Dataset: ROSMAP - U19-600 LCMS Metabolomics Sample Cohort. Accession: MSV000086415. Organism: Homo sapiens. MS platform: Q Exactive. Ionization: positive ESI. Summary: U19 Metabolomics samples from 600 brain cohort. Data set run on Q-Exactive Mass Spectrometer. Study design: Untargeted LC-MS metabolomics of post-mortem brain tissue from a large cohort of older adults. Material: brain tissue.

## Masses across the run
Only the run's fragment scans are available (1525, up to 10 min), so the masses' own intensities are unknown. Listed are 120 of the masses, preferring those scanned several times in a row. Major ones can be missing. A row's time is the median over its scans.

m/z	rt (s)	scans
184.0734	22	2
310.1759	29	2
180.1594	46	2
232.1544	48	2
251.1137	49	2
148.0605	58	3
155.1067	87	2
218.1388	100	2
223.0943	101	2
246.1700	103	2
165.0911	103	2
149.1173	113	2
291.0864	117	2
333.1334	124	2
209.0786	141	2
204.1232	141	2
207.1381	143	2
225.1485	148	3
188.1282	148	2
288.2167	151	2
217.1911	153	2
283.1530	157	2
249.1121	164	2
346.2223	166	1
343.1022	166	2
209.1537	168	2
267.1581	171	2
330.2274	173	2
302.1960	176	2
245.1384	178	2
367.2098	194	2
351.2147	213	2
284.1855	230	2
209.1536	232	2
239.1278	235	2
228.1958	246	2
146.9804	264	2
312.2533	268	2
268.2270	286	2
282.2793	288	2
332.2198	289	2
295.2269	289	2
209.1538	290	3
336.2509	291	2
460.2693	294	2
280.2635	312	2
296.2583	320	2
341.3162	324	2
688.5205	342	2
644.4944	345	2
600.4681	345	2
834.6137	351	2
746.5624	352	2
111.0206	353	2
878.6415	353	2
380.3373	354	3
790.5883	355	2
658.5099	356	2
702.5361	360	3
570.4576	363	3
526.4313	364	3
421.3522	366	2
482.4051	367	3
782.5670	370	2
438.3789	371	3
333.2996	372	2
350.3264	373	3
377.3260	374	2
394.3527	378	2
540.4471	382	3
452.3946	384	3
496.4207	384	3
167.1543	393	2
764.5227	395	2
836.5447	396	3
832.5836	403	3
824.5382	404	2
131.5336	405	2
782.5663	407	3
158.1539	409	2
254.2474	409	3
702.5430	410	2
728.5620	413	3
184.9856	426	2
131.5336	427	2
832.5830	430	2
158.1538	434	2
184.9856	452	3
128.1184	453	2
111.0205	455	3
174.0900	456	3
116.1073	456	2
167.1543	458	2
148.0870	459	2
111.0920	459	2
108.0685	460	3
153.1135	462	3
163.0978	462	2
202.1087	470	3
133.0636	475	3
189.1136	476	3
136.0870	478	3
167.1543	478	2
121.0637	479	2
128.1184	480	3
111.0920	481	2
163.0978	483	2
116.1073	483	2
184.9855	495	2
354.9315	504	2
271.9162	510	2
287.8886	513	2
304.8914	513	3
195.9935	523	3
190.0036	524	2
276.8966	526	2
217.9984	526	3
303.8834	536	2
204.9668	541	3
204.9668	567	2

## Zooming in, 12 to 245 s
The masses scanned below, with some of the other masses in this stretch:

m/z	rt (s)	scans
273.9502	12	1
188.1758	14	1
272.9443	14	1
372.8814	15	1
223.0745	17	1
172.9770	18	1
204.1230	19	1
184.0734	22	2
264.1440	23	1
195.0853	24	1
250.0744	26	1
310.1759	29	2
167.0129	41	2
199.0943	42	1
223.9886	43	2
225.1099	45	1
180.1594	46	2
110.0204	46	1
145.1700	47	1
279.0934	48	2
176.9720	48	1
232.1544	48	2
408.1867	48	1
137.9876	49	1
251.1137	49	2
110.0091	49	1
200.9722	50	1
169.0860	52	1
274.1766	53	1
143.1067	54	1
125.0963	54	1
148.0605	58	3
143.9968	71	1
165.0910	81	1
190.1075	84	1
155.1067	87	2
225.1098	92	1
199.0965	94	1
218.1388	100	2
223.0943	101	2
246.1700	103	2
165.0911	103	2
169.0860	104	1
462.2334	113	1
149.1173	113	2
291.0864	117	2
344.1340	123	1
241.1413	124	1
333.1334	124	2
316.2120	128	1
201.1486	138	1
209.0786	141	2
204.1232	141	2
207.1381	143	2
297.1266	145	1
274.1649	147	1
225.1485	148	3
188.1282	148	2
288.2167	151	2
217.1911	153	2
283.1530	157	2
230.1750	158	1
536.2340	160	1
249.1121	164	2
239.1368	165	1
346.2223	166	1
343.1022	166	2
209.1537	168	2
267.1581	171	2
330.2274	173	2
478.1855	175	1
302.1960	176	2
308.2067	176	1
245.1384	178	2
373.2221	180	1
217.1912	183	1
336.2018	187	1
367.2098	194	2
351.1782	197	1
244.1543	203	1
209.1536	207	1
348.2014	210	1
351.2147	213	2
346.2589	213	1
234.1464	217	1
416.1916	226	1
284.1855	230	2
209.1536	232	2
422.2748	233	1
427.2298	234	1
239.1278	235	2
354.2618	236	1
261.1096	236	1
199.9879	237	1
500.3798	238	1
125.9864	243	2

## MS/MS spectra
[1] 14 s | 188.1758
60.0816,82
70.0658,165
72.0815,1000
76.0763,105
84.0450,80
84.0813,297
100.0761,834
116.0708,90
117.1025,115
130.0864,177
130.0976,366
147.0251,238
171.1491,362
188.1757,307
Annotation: [M+H]+ of C9H21N3O, probably N1-Acetylspermidine, CC(=O)NCCCNCCCCN. Class: Carboximidic acids and derivatives.
Ranked candidates for C9H21N3O [M+H]+:
N1-Acetylspermidine, CC(=O)NCCCNCCCCN: 77%
N8-Acetylspermidine, CC(=O)NCCCCNCCCN: 3%
not listed: 20%
Assigned peaks:
60.0816: C3H10N+ (loss of C6H12N2O)
70.0658: C4H8N+ (loss of C5H14N2O)
72.0815: C4H10N+ (*CCCCN)
76.0763: C3H10NO+ (loss of C6H12N2)
84.0450: C4H6NO+
84.0813: C5H10N+ (loss of C4H12N2O)
100.0761: C5H10NO+ (*CCCNC(C)=O)
117.1025: C5H13N2O+ (*NCCCNC(C)=O)
130.0976: C5H12N3O+ (loss of C4H10)
171.1491: C9H19N2O+ (loss of NH3)
188.1757: C9H22N3O+ precursor

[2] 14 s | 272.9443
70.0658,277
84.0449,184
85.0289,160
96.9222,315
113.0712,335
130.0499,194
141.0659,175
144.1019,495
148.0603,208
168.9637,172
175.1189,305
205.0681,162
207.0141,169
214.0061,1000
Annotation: Reads as inorganic or metal-containing ion. A better scan would help confirm this.

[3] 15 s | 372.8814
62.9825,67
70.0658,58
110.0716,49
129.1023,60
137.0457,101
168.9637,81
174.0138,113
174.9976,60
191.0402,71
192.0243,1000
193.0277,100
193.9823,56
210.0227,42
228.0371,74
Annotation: By mass alone: 137.0457 C5H5N4O+, 129.1023 C6H13N2O+. Formula: undetermined. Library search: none.

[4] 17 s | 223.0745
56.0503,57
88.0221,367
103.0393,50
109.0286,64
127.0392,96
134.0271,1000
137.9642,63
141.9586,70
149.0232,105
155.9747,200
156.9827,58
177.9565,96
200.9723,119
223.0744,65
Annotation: [M+H]+ of C7H14N2O4S, probably Cystathionine, NC(CCSCC(N)C(=O)O)C(=O)O. Class: Carboxylic acids and derivatives.
Ranked candidates for C7H14N2O4S [M+H]+:
Cystathionine, NC(CCSCC(N)C(=O)O)C(=O)O: 81%
not listed: 19%
Assigned peaks:
56.0503: C3H6N+ (loss of C4H9NO4S)
88.0221: C3H6NS+ (loss of C4H9NO4)
103.0393: C4H7O3+ (loss of C3H8N2OS)
109.0286: C6H5O2+
127.0392: C6H7O3+
134.0271: C4H8NO2S+ (loss of C3H7NO2)
223.0744: C7H15N2O4S+ precursor

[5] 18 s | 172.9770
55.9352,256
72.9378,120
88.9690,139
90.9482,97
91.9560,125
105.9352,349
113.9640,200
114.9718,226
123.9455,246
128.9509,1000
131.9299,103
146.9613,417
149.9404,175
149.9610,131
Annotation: Reads as inorganic or metal-containing ion.

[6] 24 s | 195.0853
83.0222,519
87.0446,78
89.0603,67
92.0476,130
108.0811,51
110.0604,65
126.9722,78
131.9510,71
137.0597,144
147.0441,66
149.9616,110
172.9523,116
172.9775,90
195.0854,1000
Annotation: Likely formula C6H12N4O2 ([M+Na]+, ion C6H12N4NaO2+).
Ranked candidates for C6H12N4O2 [M+Na]+:
NC(=O)NC1CCCN1C(N)=O (in silico): 13%
Crotonylidene diurea, CC1CC(NC(N)=O)NC(=O)N1: 5%
1-(carbamoylamino)but-2-enylurea, CC=CC(NC(N)=O)NC(N)=O: 4%
not listed: 78%
Assigned peaks:
87.0446: C4H7O2+ (loss of C2H5N4Na)
89.0603: C4H9O2+ (loss of C2H3N4Na)
92.0476: C4H7NNa+ (loss of C2H5N3O2)
137.0597: C6H7N3O+•
195.0854: C6H12N4NaO2+ precursor

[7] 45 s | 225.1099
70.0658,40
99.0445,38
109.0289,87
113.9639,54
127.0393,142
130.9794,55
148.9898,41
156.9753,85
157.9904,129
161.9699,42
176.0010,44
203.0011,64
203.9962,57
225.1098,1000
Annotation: By mass alone: 99.0445 C5H7O2+. Formula: undetermined. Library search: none.

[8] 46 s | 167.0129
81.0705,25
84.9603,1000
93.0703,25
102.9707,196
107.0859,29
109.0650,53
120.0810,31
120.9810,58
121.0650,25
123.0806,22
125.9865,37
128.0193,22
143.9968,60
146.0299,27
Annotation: Reads as inorganic or metal-containing ion.

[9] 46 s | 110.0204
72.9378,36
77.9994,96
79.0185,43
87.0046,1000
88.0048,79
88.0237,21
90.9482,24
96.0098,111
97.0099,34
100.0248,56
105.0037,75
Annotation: Reads as inorganic or metal-containing ion. A better scan would help confirm this.

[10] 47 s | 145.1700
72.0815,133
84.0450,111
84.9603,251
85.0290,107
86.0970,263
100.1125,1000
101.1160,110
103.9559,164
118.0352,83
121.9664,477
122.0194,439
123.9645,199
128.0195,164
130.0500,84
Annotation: Likely formula C8H20N2 ([M+H]+, ion C8H21N2+). Some main peaks are unassigned, so the spectrum may be mixed.

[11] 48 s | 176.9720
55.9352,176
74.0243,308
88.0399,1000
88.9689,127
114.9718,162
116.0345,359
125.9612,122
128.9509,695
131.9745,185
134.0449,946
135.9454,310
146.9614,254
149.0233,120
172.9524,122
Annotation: Reads as inorganic or metal-containing ion.

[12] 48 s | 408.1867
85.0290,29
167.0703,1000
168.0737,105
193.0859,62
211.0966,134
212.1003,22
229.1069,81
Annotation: Tentatively COc1cc(CC(O)CO)cc(OC)c1OC1OC(CO)C(O)C(O)C1O or a related isomer (C17H26O10, [M+NH4]+).
Assigned peaks:
167.0703: C9H11O3+
193.0859: C11H13O3+
211.0966: C11H15O4+ (loss of C6H15NO6)
229.1069: C11H17O5+ (loss of C6H13NO5)

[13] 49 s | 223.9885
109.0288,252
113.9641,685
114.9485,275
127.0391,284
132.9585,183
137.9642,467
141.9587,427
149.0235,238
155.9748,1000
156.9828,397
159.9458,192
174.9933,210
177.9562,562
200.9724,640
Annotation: Reads as inorganic or metal-containing ion.

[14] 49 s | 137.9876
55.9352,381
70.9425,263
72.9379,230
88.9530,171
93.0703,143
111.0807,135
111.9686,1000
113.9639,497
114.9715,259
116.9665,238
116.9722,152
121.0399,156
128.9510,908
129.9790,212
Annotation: Reads as inorganic or metal-containing ion.

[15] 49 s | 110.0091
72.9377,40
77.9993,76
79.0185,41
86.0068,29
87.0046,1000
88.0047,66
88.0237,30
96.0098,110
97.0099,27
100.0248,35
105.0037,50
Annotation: Likely magnesium adduct ion: MgC3H4NO2+.

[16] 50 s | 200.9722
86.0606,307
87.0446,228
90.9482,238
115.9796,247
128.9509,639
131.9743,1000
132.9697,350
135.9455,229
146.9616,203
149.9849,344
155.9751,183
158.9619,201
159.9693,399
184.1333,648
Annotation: Likely iron adduct ion: FeC5H7NO4+.

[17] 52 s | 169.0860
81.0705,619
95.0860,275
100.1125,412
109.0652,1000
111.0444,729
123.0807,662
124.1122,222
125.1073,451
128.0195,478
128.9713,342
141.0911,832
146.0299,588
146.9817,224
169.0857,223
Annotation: Precursor loses CO to 141.0911, CH2O2 to 123.0807, C2H4O2 to 109.0652, C2H2O3 to 95.0860. By mass alone: 141.0911 C8H13O2+, 123.0807 C8H11O+, 111.0444 C6H7O2+, 109.0652 C7H9O+, 95.0860 C7H11+, 81.0705 C6H9+. Formula: undetermined. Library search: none.

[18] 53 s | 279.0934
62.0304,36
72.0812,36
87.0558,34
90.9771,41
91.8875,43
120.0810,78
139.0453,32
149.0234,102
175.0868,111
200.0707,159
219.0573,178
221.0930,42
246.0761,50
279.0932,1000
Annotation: By mass alone: 120.0810 C8H10N+, 87.0558 C3H7N2O+, 72.0812 C4H10N+. Possible markers: 120.0810 (phenylalanine immonium). Formula: undetermined. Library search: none.

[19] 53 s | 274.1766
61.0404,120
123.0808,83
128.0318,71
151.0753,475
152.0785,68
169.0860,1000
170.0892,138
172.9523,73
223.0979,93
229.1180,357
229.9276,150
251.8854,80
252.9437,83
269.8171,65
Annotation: Tentative composition C12H24N3O4+. A better scan would help confirm this.
Assigned peaks:
123.0808: C8H11O+ (loss of C4H13N3O3)
151.0753: C9H11O2+
169.0860: C9H13O3+ (loss of C3H11N3O)
229.1180: C10H17N2O4+ (loss of C2H7N)

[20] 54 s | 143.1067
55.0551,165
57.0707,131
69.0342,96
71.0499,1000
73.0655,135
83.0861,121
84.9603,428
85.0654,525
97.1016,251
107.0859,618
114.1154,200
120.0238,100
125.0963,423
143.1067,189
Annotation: Likely formula C8H14O2 ([M+H]+, ion C8H15O2+).
Assigned peaks:
55.0551: C4H7+ (loss of C4H8O2)
57.0707: C4H9+ (loss of C4H6O2)
69.0342: C4H5O+ (loss of C4H10O)
71.0499: C4H7O+ (loss of C4H8O)
73.0655: C4H9O+ (loss of C4H6O)
83.0861: C6H11+ (loss of C2H4O2)
85.0654: C5H9O+ (loss of C3H6O)
97.1016: C7H13+ (loss of CH2O2)
107.0859: C8H11+ (loss of 2 H2O)
125.0963: C8H13O+ (loss of H2O)
143.1067: C8H15O2+ precursor

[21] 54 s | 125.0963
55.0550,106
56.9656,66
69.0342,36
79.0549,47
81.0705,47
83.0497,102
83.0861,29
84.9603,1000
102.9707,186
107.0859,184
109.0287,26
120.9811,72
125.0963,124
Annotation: Comes out with scan 20, and the two masses fit one molecule, C8H14O2, as [M+H]+ there and [M+H-H2O]+ here. That would make the ion C8H13O+.

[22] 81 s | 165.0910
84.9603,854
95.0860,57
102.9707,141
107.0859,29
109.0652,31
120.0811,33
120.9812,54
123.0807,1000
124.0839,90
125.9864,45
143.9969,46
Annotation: The ion is C10H13O2+.
Assigned peaks:
95.0860: C7H11+ (loss of C3H2O2)
123.0807: C8H11O+ (loss of C2H2O)

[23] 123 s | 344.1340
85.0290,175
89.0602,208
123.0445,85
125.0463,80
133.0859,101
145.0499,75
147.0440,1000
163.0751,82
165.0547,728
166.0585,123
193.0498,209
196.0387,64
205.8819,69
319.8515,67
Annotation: The ion is C15H22NO8+.
Assigned peaks:
85.0290: C4H5O2+
89.0602: C4H9O2+
123.0445: C7H7O2+
133.0859: C6H13O3+
145.0499: C6H9O4+ (loss of C9H13NO4)
147.0440: C9H7O2+ (loss of C6H15NO6)
163.0751: C10H11O2+ (loss of C5H11NO6)
165.0547: C9H9O3+ (loss of C6H13NO5)
193.0498: C10H9O4+ (loss of C5H13NO4)

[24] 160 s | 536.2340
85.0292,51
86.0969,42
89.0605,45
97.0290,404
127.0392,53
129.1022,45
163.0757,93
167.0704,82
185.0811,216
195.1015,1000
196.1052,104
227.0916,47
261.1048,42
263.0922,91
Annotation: Likely formula C23H34O13 ([M+NH4]+, ion C23H38NO13+).
Assigned peaks:
85.0292: C4H5O2+
89.0605: C4H9O2+
97.0290: C5H5O2+
127.0392: C6H7O3+
163.0757: C10H11O2+
167.0704: C9H11O3+
185.0811: C9H13O4+
195.1015: C11H15O3+
227.0916: C11H15O5+
263.0922: C14H15O5+

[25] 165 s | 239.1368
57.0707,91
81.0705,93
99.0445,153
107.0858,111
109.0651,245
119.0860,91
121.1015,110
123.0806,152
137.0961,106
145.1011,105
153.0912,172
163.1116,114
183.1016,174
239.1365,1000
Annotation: The ion is C10H20N2NaO3+. Another ion of the same compound would help confirm this.
Assigned peaks:
57.0707: C4H9+ (loss of C6H11N2NaO3)
81.0705: C6H9+ (loss of C4H11N2NaO3)
99.0445: C5H7O2+ (loss of C5H13N2NaO)
107.0858: C8H11+
109.0651: C7H9O+
119.0860: C9H11+
121.1015: C9H13+
123.0806: C8H11O+
137.0961: C9H13O+
153.0912: C9H13O2+
183.1016: C10H15O3+
239.1365: C10H20N2NaO3+ precursor

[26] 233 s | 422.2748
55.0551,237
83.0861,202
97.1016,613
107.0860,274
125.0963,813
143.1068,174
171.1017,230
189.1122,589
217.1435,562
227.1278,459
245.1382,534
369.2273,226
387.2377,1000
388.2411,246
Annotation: Tentative composition C20H40NO8+.
Assigned peaks:
55.0551: C4H7+
83.0861: C6H11+
97.1016: C7H13+
107.0860: C8H11+
125.0963: C8H13O+
143.1068: C8H15O2+
171.1017: C9H15O3+
189.1122: C9H17O4+
217.1435: C11H21O4+
227.1278: C12H19O4+
245.1382: C12H21O5+ (loss of C8H19NO3)
369.2273: C20H33O6+ (loss of 2 H2O + NH3)
387.2377: C20H35O7+ (loss of H2O + NH3)

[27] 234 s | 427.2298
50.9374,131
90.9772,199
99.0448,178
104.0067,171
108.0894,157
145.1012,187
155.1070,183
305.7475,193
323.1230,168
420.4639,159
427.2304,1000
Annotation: The ion is C20H36NaO8+. A better scan would help confirm this.

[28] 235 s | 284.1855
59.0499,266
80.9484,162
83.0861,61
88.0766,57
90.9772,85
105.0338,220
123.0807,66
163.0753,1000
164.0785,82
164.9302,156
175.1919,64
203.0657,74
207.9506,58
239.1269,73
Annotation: Tentative composition C15H26NO4+. Some main peaks are unassigned, so the spectrum may be mixed.

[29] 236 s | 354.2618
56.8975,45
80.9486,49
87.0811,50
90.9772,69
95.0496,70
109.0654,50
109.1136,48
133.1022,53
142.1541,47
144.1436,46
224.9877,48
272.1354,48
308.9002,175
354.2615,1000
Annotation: The ion is C18H37NNaO4+. Another ion of the same compound would help confirm this.

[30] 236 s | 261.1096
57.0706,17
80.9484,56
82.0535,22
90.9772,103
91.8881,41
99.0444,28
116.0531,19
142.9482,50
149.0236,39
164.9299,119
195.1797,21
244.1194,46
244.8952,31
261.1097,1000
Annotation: The ion is C13H18NaO4+. Another ion of the same compound would help confirm this.

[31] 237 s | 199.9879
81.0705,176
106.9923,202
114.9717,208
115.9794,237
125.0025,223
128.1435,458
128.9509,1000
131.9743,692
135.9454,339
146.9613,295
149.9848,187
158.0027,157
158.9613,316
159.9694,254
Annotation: Reads as inorganic or metal-containing ion.

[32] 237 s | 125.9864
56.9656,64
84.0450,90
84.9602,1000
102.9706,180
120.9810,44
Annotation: Likely calcium adduct ion: CaC3H4NO2+.

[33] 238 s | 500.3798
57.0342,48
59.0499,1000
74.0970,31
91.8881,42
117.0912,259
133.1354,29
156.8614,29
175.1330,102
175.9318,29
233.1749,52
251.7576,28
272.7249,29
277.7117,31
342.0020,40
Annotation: [M+NH4]+ of C24H50O9, probably PPG (8), CC(O)COC(C)COC(C)COC(C)COC(C)COC(C)COC(C)COC(C)CO.
Ranked candidates for C24H50O9 [M+NH4]+:
PPG (8), CC(O)COC(C)COC(C)COC(C)COC(C)COC(C)COC(C)COC(C)CO: 70%
CC(O)COC(C)COC(C)COC(C)COCC(C)OCC(C)OCC(C)OCC(C)O: 6%
not listed: 24%
Assigned peaks:
57.0342: C3H5O+
59.0499: C3H7O+
117.0912: C6H13O2+
175.1330: C9H19O3+
233.1749: C12H25O4+

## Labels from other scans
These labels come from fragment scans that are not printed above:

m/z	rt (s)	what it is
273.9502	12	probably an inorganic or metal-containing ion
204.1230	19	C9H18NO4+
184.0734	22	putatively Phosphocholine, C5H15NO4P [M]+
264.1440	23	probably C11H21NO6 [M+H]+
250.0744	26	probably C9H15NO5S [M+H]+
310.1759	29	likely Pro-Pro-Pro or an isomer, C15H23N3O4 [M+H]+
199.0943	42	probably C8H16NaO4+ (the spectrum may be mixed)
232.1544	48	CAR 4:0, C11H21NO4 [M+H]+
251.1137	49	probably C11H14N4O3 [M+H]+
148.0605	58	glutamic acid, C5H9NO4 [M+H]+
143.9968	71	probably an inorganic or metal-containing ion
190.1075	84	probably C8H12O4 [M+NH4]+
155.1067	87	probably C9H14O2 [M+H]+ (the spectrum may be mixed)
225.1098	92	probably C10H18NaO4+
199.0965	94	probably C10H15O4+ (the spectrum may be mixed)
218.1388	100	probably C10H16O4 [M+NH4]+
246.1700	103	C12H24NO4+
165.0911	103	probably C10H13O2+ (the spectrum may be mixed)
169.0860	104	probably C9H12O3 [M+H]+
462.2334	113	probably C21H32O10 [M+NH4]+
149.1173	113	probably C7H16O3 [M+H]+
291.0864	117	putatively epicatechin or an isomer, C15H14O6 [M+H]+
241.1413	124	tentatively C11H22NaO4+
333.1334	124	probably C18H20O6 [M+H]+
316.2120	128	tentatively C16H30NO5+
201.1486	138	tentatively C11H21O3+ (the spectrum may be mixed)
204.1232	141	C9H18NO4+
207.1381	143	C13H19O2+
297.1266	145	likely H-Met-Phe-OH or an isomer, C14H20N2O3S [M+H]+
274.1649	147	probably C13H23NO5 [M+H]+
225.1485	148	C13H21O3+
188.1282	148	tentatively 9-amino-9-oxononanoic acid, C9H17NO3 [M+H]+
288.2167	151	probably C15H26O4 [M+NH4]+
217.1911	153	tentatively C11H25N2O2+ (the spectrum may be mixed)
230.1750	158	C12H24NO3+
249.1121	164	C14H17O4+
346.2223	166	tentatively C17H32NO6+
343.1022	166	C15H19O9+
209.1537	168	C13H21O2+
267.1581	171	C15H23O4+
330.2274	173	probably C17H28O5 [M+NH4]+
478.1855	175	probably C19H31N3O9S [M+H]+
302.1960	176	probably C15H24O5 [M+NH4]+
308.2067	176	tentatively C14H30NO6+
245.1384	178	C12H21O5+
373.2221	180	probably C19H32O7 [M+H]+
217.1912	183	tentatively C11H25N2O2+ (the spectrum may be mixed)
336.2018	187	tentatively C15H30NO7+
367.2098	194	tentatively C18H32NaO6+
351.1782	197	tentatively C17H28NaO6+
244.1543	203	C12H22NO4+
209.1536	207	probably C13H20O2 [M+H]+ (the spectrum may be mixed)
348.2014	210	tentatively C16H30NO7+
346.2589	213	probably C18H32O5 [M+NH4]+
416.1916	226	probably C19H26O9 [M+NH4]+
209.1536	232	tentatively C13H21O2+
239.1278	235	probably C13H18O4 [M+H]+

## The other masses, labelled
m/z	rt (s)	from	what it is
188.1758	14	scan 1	likely N1-Acetylspermidine, C9H21N3O [M+H]+
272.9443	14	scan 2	probably an inorganic or metal-containing ion
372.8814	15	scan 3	unlabelled
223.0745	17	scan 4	likely Cystathionine, C7H14N2O4S [M+H]+
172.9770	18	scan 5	probably an inorganic or metal-containing ion
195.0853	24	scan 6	probably C6H12N4O2 [M+Na]+
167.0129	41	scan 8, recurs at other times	probably an inorganic or metal-containing ion (perhaps background, or a peak's tail)
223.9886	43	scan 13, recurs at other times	probably an inorganic or metal-containing ion (perhaps background, or a peak's tail)
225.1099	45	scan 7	unlabelled
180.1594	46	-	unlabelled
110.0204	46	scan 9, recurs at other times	probably an inorganic or metal-containing ion (perhaps background, or a peak's tail)
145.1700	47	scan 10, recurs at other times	probably C8H20N2 [M+H]+ (the spectrum may be mixed) (perhaps background, or a peak's tail)
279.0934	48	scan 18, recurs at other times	unlabelled (perhaps background, or a peak's tail)
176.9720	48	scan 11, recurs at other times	probably an inorganic or metal-containing ion (perhaps background, or a peak's tail)
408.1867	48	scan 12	tentatively COc1cc(CC(O)CO)cc(OC)c1OC1OC(CO)C(O)C(O)C1O or an isomer, C17H26O10 [M+NH4]+
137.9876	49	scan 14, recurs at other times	probably an inorganic or metal-containing ion (perhaps background, or a peak's tail)
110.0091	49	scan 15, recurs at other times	probably a magnesium adduct ion (perhaps background, or a peak's tail)
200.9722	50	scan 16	probably an iron adduct ion
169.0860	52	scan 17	unlabelled
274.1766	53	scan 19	tentatively C12H24N3O4+
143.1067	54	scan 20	probably C8H14O2 [M+H]+
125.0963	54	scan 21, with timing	probably [M+H-H2O]+ of the molecule that gives 143.1067 (C8H14O2)
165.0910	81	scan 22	C10H13O2+
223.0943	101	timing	probably [M+Na]+ of the molecule that gives 218.1388 (C10H16O4)
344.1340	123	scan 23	C15H22NO8+
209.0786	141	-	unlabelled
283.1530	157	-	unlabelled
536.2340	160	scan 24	probably C23H34O13 [M+NH4]+
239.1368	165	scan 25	probably C10H20N2NaO3+
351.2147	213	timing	probably [M+Na]+ of the molecule that gives 346.2589 (C18H32O5)
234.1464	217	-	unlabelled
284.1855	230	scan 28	tentatively C15H26NO4+ (the spectrum may be mixed)
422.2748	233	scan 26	tentatively C20H40NO8+
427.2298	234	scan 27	probably C20H36NaO8+
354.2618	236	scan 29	probably C18H37NNaO4+
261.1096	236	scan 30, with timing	probably [M+Na]+ of the molecule that gives 239.1278 (C13H18O4)
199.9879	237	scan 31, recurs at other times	probably an inorganic or metal-containing ion (perhaps background, or a peak's tail)
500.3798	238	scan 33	likely PPG (8), C24H50O9 [M+NH4]+, usually a lab contaminant
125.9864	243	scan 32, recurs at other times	probably a calcium adduct ion (perhaps background, or a peak's tail)

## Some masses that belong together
- At 54 s, 2 masses probably come from one molecule, C8H14O2: 143.1067 [M+H]+ and 125.0963 [M+H-H2O]+.
- At 100 s, 2 masses probably come from one molecule, C10H16O4: 218.1388 [M+NH4]+ and 223.0943 [M+Na]+.
- At 213 s, 2 masses probably come from one molecule, C18H32O5: 346.2589 [M+NH4]+ and 351.2147 [M+Na]+.
- At 235 s, 2 masses probably come from one molecule, C13H18O4: 239.1278 [M+H]+ and 261.1096 [M+Na]+.